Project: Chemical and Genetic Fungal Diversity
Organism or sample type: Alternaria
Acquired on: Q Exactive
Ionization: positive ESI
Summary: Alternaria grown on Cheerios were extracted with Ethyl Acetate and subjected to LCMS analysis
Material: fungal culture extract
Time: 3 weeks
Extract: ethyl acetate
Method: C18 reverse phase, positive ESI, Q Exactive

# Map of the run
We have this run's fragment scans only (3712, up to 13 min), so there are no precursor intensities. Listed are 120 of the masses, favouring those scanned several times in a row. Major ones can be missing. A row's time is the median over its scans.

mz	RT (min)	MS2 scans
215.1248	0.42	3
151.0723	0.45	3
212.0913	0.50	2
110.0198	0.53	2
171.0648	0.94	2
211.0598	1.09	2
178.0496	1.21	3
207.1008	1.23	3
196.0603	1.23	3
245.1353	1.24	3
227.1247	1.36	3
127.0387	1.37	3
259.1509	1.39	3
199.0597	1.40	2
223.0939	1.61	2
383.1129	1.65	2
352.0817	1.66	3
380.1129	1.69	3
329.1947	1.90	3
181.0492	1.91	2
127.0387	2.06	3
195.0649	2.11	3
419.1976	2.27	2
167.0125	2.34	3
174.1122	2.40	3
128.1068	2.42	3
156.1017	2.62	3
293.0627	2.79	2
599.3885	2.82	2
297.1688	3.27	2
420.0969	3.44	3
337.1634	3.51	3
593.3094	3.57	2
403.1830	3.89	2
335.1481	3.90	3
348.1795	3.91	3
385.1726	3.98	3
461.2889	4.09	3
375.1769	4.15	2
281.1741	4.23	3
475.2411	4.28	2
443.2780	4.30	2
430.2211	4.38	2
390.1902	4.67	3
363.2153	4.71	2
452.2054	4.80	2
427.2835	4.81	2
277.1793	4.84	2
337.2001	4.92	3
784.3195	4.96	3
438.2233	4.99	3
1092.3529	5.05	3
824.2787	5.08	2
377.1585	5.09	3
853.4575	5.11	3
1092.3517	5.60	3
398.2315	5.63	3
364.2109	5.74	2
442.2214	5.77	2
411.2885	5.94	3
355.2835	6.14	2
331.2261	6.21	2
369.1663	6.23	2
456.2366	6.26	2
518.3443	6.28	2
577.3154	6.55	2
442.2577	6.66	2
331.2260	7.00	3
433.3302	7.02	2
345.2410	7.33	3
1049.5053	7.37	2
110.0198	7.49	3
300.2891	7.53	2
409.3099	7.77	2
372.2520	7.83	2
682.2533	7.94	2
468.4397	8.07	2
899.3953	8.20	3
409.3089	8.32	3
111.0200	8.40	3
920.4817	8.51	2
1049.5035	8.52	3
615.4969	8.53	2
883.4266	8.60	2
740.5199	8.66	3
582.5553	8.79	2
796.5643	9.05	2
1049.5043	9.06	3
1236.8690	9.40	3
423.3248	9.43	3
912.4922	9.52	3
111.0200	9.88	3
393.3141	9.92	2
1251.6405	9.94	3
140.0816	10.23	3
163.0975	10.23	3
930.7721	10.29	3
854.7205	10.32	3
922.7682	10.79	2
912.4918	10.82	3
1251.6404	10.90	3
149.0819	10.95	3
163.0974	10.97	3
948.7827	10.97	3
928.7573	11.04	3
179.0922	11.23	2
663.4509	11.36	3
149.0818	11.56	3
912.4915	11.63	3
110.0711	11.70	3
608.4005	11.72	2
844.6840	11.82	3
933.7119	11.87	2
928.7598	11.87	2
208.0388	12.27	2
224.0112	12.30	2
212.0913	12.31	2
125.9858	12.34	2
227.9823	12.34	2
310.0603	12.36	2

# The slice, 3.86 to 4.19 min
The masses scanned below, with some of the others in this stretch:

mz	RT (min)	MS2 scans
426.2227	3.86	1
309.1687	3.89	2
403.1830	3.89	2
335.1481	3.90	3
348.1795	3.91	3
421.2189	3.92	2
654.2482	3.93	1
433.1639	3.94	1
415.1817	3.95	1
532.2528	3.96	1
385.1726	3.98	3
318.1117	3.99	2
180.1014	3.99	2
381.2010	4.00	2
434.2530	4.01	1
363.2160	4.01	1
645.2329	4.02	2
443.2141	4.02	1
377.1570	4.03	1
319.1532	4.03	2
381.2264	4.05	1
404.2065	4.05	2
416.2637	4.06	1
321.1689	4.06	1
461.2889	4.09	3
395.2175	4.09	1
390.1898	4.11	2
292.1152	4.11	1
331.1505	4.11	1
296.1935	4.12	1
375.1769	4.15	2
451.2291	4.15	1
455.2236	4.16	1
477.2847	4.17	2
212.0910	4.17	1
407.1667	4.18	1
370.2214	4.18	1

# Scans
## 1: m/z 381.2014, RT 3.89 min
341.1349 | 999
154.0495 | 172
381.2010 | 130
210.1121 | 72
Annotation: Ion formula probably C22H30NaO4+. Another ion of the same compound would help confirm this. Some main peaks are unassigned, so the spectrum may be mixed.

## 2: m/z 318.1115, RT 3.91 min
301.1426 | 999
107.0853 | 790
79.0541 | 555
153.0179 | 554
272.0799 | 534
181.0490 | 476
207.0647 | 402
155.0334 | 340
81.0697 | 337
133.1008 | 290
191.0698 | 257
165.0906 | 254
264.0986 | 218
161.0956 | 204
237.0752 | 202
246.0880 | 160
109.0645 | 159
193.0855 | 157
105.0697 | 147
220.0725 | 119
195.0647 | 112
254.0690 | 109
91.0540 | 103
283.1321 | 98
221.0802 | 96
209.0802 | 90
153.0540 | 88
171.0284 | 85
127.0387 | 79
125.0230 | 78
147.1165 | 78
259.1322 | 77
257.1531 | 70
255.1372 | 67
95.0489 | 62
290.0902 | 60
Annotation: Likely calcium adduct ion: CaC14H20N3O3+. Confidence 0.59.

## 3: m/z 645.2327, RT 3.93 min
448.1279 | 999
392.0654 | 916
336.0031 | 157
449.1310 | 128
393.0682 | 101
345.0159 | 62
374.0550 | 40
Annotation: Ion formula probably C33H39O13+. The selected precursor is its M+2 isotope peak.

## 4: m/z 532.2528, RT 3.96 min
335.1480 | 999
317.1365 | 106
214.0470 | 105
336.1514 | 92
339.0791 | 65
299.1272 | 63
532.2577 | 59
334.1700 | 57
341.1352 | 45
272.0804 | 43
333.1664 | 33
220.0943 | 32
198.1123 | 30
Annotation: Ion formula probably C28H38NO9+. Confidence 0.51.
Peaks:
- m/z 214.0470 C9H10O6+•
- m/z 299.1272 C18H19O4+
- m/z 317.1365 C18H21O5+
- m/z 335.1480 C18H23O6+
- m/z 532.2577 C28H38NO9+ (precursor)

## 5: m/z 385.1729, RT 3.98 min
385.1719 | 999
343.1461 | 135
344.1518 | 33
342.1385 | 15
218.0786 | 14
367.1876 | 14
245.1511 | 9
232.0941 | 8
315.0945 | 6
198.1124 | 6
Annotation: Ion formula probably C19H26N2NaO5+. This scan alone may not settle the call.

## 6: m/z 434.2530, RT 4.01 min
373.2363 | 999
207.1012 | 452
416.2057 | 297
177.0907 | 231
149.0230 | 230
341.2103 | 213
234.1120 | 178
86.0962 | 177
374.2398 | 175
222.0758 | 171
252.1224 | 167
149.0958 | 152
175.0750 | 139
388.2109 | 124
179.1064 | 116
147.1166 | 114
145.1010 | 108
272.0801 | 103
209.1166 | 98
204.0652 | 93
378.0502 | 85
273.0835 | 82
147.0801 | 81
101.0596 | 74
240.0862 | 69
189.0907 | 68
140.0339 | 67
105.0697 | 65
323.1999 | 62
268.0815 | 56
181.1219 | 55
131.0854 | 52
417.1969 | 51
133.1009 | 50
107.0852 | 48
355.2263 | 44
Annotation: Ion formula probably C24H36NO6+. This scan alone may not settle the call. Confidence 0.80.
Peaks:
- m/z 86.0962 C5H12N+
- m/z 101.0596 C5H9O2+
- m/z 105.0697 C8H9+
- m/z 107.0852 C8H11+
- m/z 131.0854 C10H11+
- m/z 133.1009 C10H13+
- m/z 140.0339 C6H6NO3+
- m/z 145.1010 C11H13+
- m/z 147.0801 C10H11O+
- m/z 147.1166 C11H15+
- m/z 149.0230 C8H5O3+
- m/z 149.0958 C10H13O+
- m/z 175.0750 C11H11O2+
- m/z 177.0907 C11H13O2+
- m/z 179.1064 C11H15O2+
- m/z 181.1219 C11H17O2+
- m/z 189.0907 C12H13O2+
- m/z 204.0652 C11H10NO3+
- m/z 207.1012 C12H15O3+
- m/z 209.1166 C12H17O3+
- m/z 222.0758 C11H12NO4+
- m/z 234.1120 C13H16NO3+
- m/z 240.0862 C11H14NO5+
- m/z 252.1224 C13H18NO4+
- m/z 268.0815 C12H14NO6+
- m/z 323.1999 C22H27O2+
- m/z 341.2103 C22H29O3+
- m/z 355.2263 C23H31O3+
- m/z 373.2363 C23H33O4+
- m/z 388.2109 C22H30NO5+

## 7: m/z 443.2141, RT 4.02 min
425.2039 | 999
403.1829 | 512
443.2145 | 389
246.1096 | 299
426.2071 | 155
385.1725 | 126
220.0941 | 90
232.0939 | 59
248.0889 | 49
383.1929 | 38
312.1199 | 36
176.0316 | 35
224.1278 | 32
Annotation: C22H32N2NaO6+; most likely C22H32N2O6 as [M+Na]+. No structure assigned. Confidence 0.82.
Peaks:
- m/z 220.0941 C10H15NNaO3+
- m/z 232.0939 C11H15NNaO3+
- m/z 246.1096 C12H17NNaO3+
- m/z 248.0889 C11H15NNaO4+
- m/z 385.1725 C19H26N2NaO5+
- m/z 403.1829 C19H28N2NaO6+
- m/z 425.2039 C22H30N2NaO5+
- m/z 443.2145 C22H32N2NaO6+ (precursor)

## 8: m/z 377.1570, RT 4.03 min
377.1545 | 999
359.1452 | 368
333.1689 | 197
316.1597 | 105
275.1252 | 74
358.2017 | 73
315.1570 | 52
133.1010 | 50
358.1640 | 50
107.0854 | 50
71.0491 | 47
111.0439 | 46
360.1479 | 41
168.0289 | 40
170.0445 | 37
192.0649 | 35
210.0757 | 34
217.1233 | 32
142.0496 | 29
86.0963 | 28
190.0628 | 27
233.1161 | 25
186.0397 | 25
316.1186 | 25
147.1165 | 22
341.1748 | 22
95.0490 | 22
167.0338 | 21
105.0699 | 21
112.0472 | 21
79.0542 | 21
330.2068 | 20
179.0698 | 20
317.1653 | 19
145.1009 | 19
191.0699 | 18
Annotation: C18H26NaO7+; most likely C18H26O7 as [M+Na]+. No structure assigned. This scan alone may not settle the call. Confidence 0.86.
Peaks:
- m/z 71.0491 C4H7O+
- m/z 79.0542 C6H7+
- m/z 95.0490 C6H7O+
- m/z 105.0699 C8H9+
- m/z 107.0854 C8H11+
- m/z 111.0439 C6H7O2+
- m/z 133.1010 C10H13+
- m/z 145.1009 C11H13+
- m/z 147.1165 C11H15+
- m/z 167.0338 C8H7O4+
- m/z 179.0698 C10H11O3+
- m/z 191.0699 C11H11O3+
- m/z 233.1161 C14H17O3+
- m/z 275.1252 C14H20NaO4+
- m/z 315.1570 C17H24NaO4+
- m/z 359.1452 C18H24NaO6+
- m/z 377.1545 C18H26NaO7+ (precursor)

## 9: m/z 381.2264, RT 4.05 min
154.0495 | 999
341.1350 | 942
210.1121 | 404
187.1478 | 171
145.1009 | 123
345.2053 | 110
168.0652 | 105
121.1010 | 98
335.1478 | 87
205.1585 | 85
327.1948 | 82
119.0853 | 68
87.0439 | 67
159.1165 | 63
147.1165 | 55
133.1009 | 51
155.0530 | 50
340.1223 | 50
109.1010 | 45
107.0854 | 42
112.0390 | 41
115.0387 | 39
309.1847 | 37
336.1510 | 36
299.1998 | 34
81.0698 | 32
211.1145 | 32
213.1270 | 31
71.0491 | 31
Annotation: C21H33O6+; most likely C21H32O6 as [M+H]+. No structure assigned. Some main peaks are unassigned, so the spectrum may be mixed.

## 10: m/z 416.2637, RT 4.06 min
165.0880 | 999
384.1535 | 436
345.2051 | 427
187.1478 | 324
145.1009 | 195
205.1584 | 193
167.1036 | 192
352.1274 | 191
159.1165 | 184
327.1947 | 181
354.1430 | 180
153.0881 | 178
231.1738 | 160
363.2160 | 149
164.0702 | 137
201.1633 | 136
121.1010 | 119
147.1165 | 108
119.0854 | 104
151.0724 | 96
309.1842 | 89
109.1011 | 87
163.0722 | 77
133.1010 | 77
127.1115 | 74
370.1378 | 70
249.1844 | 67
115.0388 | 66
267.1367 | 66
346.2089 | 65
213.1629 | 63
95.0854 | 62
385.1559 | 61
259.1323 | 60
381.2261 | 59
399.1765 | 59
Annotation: Ion formula probably C21H38NO7+. This scan alone may not settle the call. Some main peaks are unassigned, so the spectrum may be mixed.

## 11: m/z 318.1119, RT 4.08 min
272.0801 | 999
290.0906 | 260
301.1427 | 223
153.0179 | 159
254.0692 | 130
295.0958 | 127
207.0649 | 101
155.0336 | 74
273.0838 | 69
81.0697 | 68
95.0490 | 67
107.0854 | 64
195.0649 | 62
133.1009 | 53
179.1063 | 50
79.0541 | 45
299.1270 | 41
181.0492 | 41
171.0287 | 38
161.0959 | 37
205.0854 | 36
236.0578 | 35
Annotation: Fragments with one fitting formula: 155.0336 C7H7O4+, 133.1009 C10H13+, 107.0854 C8H11+, 95.0490 C6H7O+, 81.0697 C6H9+. No confident formula. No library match.

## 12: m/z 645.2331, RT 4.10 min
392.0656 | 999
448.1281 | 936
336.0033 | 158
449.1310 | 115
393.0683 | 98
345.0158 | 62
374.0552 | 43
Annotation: Ion formula probably C33H39O13+. The selected precursor is its M+2 isotope peak.

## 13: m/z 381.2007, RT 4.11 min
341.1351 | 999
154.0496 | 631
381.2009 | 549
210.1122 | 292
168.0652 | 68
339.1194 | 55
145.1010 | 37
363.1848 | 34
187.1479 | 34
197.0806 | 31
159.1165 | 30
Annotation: Ion formula probably C19H29N2O6+. This scan alone may not settle the call.

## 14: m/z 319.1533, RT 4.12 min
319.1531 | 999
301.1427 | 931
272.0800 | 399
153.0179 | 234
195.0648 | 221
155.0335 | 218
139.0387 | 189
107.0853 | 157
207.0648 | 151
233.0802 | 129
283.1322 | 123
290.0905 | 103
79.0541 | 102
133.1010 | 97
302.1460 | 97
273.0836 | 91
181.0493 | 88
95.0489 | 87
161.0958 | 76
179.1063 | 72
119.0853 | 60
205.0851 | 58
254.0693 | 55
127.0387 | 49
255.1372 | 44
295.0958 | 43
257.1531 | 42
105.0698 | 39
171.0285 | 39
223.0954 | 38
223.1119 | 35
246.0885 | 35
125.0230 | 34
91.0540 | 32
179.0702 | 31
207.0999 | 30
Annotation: C18H23O5+; most likely C18H22O5 as [M+H]+. No structure assigned. Confidence 0.89.
Peaks:
- m/z 79.0541 C6H7+
- m/z 95.0489 C6H7O+
- m/z 105.0698 C8H9+
- m/z 107.0853 C8H11+
- m/z 119.0853 C9H11+
- m/z 127.0387 C6H7O3+
- m/z 133.1010 C10H13+
- m/z 139.0387 C7H7O3+
- m/z 153.0179 C7H5O4+
- m/z 155.0335 C7H7O4+
- m/z 161.0958 C11H13O+
- m/z 171.0285 C7H7O5+
- m/z 179.1063 C11H15O2+
- m/z 181.0493 C9H9O4+
- m/z 195.0648 C10H11O4+
- m/z 205.0851 C12H13O3+
- m/z 207.0648 C11H11O4+
- m/z 223.0954 C12H15O4+
- m/z 233.0802 C13H13O4+
- m/z 255.1372 C17H19O2+
- m/z 257.1531 C17H21O2+
- m/z 283.1322 C18H19O3+
- m/z 301.1427 C18H21O4+
- m/z 319.1531 C18H23O5+ (precursor)

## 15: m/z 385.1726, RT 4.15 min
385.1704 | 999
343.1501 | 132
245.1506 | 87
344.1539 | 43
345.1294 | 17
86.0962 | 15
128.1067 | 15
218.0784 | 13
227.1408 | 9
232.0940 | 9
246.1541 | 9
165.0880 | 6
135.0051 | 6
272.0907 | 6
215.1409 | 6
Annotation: Ion formula probably C19H26N2NaO5+. Confidence 0.80.
Peaks:
- m/z 86.0962 C5H12N+
- m/z 128.1067 C7H14NO+
- m/z 135.0051 C5H4NaO3+
- m/z 165.0880 C8H14NaO2+
- m/z 215.1409 C13H20NaO+
- m/z 218.0784 C10H13NNaO3+
- m/z 227.1408 C14H20NaO+
- m/z 232.0940 C11H15NNaO3+
- m/z 245.1506 C14H22NaO2+
- m/z 272.0907 C15H14NO4+
- m/z 343.1501 C18H24NaO5+
- m/z 385.1704 C19H26N2NaO5+ (precursor)

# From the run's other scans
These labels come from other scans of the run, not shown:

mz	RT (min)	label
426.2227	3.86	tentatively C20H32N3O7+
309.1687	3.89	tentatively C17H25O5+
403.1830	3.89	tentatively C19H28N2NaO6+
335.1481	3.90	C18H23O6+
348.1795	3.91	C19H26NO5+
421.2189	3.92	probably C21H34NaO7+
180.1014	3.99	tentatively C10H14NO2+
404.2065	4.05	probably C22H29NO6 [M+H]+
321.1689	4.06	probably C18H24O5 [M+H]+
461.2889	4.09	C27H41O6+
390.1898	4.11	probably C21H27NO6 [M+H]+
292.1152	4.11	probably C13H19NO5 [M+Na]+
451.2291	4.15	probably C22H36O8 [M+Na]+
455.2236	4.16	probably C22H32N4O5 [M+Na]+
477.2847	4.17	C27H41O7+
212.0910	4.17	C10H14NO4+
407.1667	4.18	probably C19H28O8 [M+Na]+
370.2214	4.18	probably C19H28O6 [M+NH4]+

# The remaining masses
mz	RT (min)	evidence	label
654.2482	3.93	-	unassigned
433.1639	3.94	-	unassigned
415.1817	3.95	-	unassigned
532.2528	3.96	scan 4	tentatively C28H38NO9+
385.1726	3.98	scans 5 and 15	tentatively C19H26N2NaO5+
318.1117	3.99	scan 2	probably a calcium adduct ion
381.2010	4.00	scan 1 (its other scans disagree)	tentatively C22H30NaO4+ (the spectrum may be mixed)
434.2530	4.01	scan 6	tentatively C24H36NO6+
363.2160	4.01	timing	probably [M+H-H2O]+ of the molecule that gives 381.2264 (C21H32O6)
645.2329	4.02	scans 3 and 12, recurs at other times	perhaps an isotope peak of C33H39O13+ (perhaps background, or a peak's tail)
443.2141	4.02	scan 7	probably C22H32N2O6 [M+Na]+
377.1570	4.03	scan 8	probably C18H26O7 [M+Na]+
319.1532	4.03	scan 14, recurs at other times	probably C18H22O5 [M+H]+ (perhaps background, or a peak's tail)
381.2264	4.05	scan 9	probably C21H32O6 [M+H]+ (the spectrum may be mixed)
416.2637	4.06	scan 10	tentatively C21H38NO7+ (the spectrum may be mixed)
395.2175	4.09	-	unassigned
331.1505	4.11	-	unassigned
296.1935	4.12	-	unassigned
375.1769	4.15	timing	probably [M+Na]+ of the molecule that gives 370.2214 (C19H28O6)

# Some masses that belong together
- At 4.05 min, 2 masses probably come from one molecule, C21H32O6: 381.2264 [M+H]+ and 363.2160 [M+H-H2O]+.
- At 4.18 min, 2 masses probably come from one molecule, C19H28O6: 370.2214 [M+NH4]+ and 375.1769 [M+Na]+.